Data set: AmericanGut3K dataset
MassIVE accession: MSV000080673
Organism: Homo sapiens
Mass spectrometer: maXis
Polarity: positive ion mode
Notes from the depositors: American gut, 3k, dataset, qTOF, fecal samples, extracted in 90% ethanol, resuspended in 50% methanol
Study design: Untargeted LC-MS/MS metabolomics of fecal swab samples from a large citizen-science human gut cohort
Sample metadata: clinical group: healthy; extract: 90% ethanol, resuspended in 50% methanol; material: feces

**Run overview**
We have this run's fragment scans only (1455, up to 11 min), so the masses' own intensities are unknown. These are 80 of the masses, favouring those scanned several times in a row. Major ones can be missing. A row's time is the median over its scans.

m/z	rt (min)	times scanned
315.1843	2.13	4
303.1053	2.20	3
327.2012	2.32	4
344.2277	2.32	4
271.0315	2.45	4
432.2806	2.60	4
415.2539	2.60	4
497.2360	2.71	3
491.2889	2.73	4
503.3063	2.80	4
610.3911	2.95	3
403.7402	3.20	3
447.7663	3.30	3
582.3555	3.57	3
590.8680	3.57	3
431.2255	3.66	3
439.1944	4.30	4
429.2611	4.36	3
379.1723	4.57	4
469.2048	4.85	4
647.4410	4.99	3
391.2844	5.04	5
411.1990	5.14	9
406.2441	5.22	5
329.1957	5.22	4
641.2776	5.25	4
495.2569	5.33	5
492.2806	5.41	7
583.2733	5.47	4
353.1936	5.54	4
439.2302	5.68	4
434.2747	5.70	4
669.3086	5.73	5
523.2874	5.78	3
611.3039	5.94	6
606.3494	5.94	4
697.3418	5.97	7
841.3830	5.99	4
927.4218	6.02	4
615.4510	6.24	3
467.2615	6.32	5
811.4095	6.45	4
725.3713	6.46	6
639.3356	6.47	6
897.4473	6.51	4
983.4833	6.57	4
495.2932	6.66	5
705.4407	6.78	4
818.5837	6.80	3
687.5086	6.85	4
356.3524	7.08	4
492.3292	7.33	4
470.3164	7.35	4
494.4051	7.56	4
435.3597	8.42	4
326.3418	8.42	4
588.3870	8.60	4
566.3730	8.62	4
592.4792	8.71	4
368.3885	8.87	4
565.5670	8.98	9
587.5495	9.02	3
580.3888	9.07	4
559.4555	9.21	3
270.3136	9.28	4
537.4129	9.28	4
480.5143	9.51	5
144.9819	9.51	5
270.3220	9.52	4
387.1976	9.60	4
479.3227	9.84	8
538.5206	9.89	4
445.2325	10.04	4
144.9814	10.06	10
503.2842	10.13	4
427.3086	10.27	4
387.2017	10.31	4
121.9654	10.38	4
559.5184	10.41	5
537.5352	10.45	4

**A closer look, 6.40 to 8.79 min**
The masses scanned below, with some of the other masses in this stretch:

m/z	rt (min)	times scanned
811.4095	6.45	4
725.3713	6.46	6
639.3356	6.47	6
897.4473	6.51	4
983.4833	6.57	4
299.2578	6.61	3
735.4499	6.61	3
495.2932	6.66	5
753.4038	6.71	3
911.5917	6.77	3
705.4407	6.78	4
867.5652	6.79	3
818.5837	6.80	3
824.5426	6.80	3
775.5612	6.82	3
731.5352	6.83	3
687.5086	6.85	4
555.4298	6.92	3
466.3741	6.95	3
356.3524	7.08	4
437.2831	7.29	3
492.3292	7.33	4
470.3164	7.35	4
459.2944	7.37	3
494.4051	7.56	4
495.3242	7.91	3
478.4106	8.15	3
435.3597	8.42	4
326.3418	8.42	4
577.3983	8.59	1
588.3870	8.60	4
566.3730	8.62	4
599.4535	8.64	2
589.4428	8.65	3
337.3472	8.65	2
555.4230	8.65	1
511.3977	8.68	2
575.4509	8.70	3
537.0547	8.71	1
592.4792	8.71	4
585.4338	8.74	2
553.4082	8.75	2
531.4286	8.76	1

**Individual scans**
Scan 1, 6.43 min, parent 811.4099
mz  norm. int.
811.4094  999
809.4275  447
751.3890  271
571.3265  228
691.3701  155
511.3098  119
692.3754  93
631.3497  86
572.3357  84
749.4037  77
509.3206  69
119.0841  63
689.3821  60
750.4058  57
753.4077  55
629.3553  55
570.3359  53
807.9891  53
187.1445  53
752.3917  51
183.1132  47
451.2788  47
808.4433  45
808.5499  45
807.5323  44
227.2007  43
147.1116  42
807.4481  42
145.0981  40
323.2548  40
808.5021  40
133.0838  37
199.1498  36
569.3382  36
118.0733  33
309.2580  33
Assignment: Tentative composition C41H63O16+. A better scan would help confirm this. Estimated probability 0.78.
Peaks: 811.4094 precursor; 753.4077 C39H61O14+ (C2H2O2 lost); 751.3890 C39H59O14+ (C2H4O2 lost); 692.3754 C37H56O12+•; 691.3701 C37H55O12+; 629.3553 C32H53O12+; 571.3265 C33H47O8+; 570.3359 C30H50O10+•; 511.3098 C24H47O11+; 309.2580 C23H33+; 227.2007 C14H27O2+
Possible structures for C41H62O16 [M+H]+ (probability): CCOCC1C2(C)CCC3C(C)(C(OC(C)=O)C(OC(C)=O)C4(C)C3(O)CC(C)C3OC34C(=O)OC)C2C(OC(C)=O)C(OC(C)=O)C1(COC)C(C)OC(C)=O, p=8%; CCOCC1(C(C)OC(C)=O)C(OC(C)=O)C(OC(C)=O)C2C(C)(CCC3C2(C)C(OC(C)=O)C(OC(C)=O)C2(C)C3(O)CC(C)C3OC32C(=O)OC)C1COC, p=7%; other, p=85%

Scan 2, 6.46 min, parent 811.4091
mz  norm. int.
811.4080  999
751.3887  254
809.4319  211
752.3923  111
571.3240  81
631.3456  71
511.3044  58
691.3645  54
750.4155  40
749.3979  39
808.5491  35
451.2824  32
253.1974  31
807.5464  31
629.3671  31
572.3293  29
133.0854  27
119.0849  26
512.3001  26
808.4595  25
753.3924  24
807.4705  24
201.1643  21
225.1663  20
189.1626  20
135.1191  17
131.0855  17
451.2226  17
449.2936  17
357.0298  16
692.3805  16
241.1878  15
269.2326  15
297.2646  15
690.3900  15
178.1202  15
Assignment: Tentative composition C39H64NaO16+. A better scan would help confirm this. Estimated probability 0.80.
Peaks: 811.4080 precursor; 750.4155 C38H63NaO13+•; 749.3979 C36H61O16+ (C3H3Na lost); 631.3456 C33H52NaO10+; 571.3240 C31H48NaO8+; 512.3001 C27H44O9+•; 511.3044 C29H44NaO6+; 451.2824 C27H40NaO4+; 201.1643 C15H21+; 189.1626 C14H21+; 133.0854 C6H13O3+; 131.0855 C10H11+; 119.0849 C9H11+

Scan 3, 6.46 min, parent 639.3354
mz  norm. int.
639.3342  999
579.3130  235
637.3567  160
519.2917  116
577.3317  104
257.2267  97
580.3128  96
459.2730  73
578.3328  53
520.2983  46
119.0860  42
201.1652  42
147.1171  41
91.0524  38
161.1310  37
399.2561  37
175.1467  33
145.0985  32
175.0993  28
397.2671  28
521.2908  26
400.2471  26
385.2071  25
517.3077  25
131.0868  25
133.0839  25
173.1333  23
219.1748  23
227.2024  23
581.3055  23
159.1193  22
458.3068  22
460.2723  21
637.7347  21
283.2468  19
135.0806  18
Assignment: Tentative composition C31H52NaO12+. A better scan would help confirm this. Estimated probability 0.79.
Peaks: 639.3342 precursor; 579.3130 C29H48NaO10+ (C2H4O2 lost); 577.3317 C30H50NaO9+ (CH2O3 lost); 521.2908 C23H46NaO11+; 520.2983 C27H45NaO8+•; 459.2730 C25H40NaO6+; 400.2471 C21H36O7+•; 399.2561 C18H39O9+; 385.2071 C16H33O10+; 257.2267 C19H29+; 219.1748 C15H23O+; 175.1467 C13H19+; 147.1171 C11H15+; 135.0806 C9H11O+; 119.0860 C9H11+

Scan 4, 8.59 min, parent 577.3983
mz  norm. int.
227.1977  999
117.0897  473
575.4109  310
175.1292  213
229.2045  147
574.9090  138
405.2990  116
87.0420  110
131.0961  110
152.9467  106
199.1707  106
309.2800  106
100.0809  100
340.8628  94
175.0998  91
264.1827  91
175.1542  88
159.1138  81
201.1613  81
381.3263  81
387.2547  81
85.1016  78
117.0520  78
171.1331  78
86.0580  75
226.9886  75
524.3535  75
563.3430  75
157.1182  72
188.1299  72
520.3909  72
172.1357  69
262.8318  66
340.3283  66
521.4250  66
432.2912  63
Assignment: Tentative composition C30H57O10+. A better scan would help confirm this. Much of the strong signal is not assigned to this ion.

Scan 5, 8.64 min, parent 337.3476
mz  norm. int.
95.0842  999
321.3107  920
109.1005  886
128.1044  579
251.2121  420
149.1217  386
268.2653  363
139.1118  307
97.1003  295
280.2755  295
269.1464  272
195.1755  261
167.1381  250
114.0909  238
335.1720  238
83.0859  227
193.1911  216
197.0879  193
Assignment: Fragments with one fitting formula: 139.1118 C9H15O+, 109.1005 C8H13+, 97.1003 C7H13+, 83.0859 C6H11+.

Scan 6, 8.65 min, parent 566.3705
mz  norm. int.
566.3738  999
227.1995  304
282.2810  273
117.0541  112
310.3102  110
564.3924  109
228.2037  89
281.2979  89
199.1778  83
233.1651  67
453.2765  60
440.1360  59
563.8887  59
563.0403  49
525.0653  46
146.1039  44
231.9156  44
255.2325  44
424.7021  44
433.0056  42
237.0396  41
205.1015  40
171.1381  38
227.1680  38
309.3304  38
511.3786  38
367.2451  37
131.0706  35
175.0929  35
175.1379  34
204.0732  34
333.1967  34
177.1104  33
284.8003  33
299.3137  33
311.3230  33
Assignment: Fragments with one fitting formula: 171.1381 C10H19O2+, 131.0706 C6H11O3+, 117.0541 C5H9O3+.

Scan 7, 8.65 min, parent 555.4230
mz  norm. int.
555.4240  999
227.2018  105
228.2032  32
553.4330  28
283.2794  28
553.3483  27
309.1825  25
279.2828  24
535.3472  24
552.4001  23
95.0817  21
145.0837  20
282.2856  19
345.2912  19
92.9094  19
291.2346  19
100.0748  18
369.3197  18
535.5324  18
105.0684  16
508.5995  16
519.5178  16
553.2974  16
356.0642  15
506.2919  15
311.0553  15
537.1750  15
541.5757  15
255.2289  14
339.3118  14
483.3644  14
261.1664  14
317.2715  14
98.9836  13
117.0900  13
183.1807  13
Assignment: Ion formula C30H60NaO7+; adduct and structure open. A better scan would help confirm this.

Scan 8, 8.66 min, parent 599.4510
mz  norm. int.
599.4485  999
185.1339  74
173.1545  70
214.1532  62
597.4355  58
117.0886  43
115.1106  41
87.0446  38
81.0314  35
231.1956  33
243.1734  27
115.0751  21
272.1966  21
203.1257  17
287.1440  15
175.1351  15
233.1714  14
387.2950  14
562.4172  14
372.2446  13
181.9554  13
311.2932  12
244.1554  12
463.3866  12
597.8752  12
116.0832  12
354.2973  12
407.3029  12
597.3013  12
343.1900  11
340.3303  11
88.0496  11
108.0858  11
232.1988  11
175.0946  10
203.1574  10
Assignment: Tentative composition C32H64NaO8+. A better scan would help confirm this.

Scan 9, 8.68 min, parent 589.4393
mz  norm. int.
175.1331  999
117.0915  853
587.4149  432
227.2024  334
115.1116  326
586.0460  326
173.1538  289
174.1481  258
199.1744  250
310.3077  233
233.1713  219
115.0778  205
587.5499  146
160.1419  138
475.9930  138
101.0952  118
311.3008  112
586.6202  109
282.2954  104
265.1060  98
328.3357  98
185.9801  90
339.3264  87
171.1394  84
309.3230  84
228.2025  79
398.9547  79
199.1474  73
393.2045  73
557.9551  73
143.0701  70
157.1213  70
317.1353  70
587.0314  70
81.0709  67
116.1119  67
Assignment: Fragments with one fitting formula: 173.1538 C10H21O2+, 117.0915 C6H13O2+.

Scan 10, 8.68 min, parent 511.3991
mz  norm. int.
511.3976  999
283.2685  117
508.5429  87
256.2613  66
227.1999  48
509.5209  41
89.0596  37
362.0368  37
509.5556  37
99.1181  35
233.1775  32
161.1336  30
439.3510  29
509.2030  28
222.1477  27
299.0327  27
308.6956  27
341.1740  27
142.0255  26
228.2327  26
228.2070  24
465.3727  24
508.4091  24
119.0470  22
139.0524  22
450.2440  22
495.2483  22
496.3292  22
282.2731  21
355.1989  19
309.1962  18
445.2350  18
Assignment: Tentative composition C28H56NaO6+. A better scan would help confirm this.

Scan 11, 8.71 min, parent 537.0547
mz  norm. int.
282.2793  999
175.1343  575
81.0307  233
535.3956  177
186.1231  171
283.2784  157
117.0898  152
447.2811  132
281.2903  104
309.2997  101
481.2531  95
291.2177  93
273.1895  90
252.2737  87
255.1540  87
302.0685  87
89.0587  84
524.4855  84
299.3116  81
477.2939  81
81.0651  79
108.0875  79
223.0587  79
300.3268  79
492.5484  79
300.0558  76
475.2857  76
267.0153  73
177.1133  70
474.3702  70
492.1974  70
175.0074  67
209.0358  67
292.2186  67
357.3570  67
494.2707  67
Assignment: Fragments with one fitting formula: 89.0587 C4H9O2+.

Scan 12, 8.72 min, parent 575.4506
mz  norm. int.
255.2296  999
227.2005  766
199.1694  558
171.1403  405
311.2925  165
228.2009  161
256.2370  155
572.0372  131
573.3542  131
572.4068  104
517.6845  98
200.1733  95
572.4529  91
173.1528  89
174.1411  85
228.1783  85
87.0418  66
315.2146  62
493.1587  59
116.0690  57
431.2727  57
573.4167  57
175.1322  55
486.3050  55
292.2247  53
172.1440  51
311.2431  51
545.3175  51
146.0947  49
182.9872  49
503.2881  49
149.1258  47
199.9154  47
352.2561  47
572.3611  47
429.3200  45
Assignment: Ion formula C32H63O8+; adduct and structure open. A better scan would help confirm this. Estimated probability 0.92.
Peaks: 429.3200 C24H45O6+; 315.2146 C17H31O5+; 311.2925 C20H39O2+; 255.2296 C16H31O2+; 227.2005 C14H27O2+; 199.1694 C12H23O2+; 175.1322 C9H19O3+; 173.1528 C10H21O2+
Possible structures for C32H62O8 [M+H]+ (probability): CCCCCCCCCCCC(=O)OCCOCCOCCOCCOCCOC(=O)CCCCCCCCC, p=10%; other, p=90%

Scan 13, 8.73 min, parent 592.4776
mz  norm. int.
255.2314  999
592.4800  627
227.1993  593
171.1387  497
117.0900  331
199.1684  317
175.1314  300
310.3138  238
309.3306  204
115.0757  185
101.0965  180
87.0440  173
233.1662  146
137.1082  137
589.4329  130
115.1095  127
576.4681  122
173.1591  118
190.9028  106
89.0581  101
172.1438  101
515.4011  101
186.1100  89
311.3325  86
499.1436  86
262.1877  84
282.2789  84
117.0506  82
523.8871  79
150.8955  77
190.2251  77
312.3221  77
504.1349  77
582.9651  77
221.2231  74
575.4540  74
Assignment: Tentative composition C32H66NO8+. Estimated probability 0.58.
Peaks: 592.4800 precursor; 575.4540 C32H63O8+ (NH3 lost); 282.2789 C18H36NO+; 255.2314 C16H31O2+; 227.1993 C14H27O2+; 199.1684 C12H23O2+; 175.1314 C9H19O3+; 171.1387 C10H19O2+; 117.0900 C6H13O2+; 115.0757 C6H11O2+; 101.0965 C6H13O+; 87.0440 C4H7O2+

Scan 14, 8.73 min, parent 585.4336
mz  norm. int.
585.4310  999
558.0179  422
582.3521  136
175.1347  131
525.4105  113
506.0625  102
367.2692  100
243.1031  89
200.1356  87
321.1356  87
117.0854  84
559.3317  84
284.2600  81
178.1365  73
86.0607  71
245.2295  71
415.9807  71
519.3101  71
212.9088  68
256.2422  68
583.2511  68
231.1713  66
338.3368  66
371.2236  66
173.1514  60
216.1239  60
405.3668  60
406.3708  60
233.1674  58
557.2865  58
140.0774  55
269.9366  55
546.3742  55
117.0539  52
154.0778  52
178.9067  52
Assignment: Mass differences fit C2H4O2 to 525.4105. Fragments with one fitting formula: 117.0539 C5H9O3+, 86.0607 C4H8NO+.

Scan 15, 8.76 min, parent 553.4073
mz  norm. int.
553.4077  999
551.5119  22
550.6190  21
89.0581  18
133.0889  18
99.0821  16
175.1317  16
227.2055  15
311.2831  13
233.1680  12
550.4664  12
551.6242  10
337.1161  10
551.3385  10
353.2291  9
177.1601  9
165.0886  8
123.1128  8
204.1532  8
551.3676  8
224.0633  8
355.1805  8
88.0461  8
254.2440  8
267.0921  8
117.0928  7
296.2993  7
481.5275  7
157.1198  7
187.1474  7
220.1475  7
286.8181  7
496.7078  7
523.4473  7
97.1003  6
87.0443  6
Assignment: Tentative composition C30H58NaO7+. This ion alone may not settle the call.

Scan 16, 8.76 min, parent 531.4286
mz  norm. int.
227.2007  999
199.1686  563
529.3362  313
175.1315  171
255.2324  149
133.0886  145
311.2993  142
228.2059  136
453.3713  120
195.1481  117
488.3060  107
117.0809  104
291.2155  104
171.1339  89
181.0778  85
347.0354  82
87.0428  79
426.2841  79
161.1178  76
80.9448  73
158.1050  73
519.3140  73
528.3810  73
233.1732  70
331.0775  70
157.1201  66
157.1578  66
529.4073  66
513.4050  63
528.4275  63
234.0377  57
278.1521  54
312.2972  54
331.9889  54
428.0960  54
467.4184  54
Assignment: Tentative composition C30H59O7+. A better scan would help confirm this. Estimated probability 0.89.
Peaks: 291.2155 C15H31O5+; 255.2324 C16H31O2+; 233.1732 C12H25O4+; 227.2007 C14H27O2+; 199.1686 C12H23O2+; 175.1315 C9H19O3+; 161.1178 C8H17O3+; 157.1578 C10H21O+

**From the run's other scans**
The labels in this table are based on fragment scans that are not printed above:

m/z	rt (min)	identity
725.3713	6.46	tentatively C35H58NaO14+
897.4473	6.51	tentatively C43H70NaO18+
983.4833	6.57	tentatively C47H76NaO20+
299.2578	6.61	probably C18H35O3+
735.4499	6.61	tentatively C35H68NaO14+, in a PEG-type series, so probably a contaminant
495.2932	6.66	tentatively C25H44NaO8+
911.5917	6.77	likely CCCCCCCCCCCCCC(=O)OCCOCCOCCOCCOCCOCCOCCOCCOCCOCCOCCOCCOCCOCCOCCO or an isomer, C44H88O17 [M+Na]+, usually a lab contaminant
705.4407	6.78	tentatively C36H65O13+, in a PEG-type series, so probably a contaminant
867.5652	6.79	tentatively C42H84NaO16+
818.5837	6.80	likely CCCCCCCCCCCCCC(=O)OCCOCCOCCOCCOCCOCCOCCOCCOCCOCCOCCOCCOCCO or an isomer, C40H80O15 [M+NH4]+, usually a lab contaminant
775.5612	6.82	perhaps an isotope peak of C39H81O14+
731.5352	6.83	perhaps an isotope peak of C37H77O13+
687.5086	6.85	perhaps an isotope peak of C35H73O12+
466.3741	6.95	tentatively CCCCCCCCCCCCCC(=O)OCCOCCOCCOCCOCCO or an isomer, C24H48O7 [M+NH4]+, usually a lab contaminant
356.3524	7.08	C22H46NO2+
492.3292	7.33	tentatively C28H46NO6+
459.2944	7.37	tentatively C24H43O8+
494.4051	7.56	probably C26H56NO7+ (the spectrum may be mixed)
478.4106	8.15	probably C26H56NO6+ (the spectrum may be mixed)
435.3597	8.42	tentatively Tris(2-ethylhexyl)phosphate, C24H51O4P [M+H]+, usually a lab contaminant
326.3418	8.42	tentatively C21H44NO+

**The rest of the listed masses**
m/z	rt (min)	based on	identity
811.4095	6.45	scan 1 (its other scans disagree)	tentatively C41H63O16+
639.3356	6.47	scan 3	tentatively C31H52NaO12+
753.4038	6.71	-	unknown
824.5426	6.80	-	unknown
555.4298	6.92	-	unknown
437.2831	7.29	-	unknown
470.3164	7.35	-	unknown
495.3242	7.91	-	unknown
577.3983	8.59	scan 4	tentatively C30H57O10+ (the spectrum may be mixed)
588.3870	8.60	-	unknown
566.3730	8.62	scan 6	unknown
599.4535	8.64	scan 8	tentatively C32H64NaO8+
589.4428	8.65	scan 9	unknown
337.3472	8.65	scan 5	unknown
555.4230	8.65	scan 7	probably C30H60NaO7+
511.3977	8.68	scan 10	tentatively C28H56NaO6+
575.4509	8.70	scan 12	probably C32H63O8+
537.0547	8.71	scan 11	unknown
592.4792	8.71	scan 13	tentatively C32H66NO8+
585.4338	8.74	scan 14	unknown
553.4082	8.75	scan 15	tentatively C30H58NaO7+
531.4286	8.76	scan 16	tentatively C30H59O7+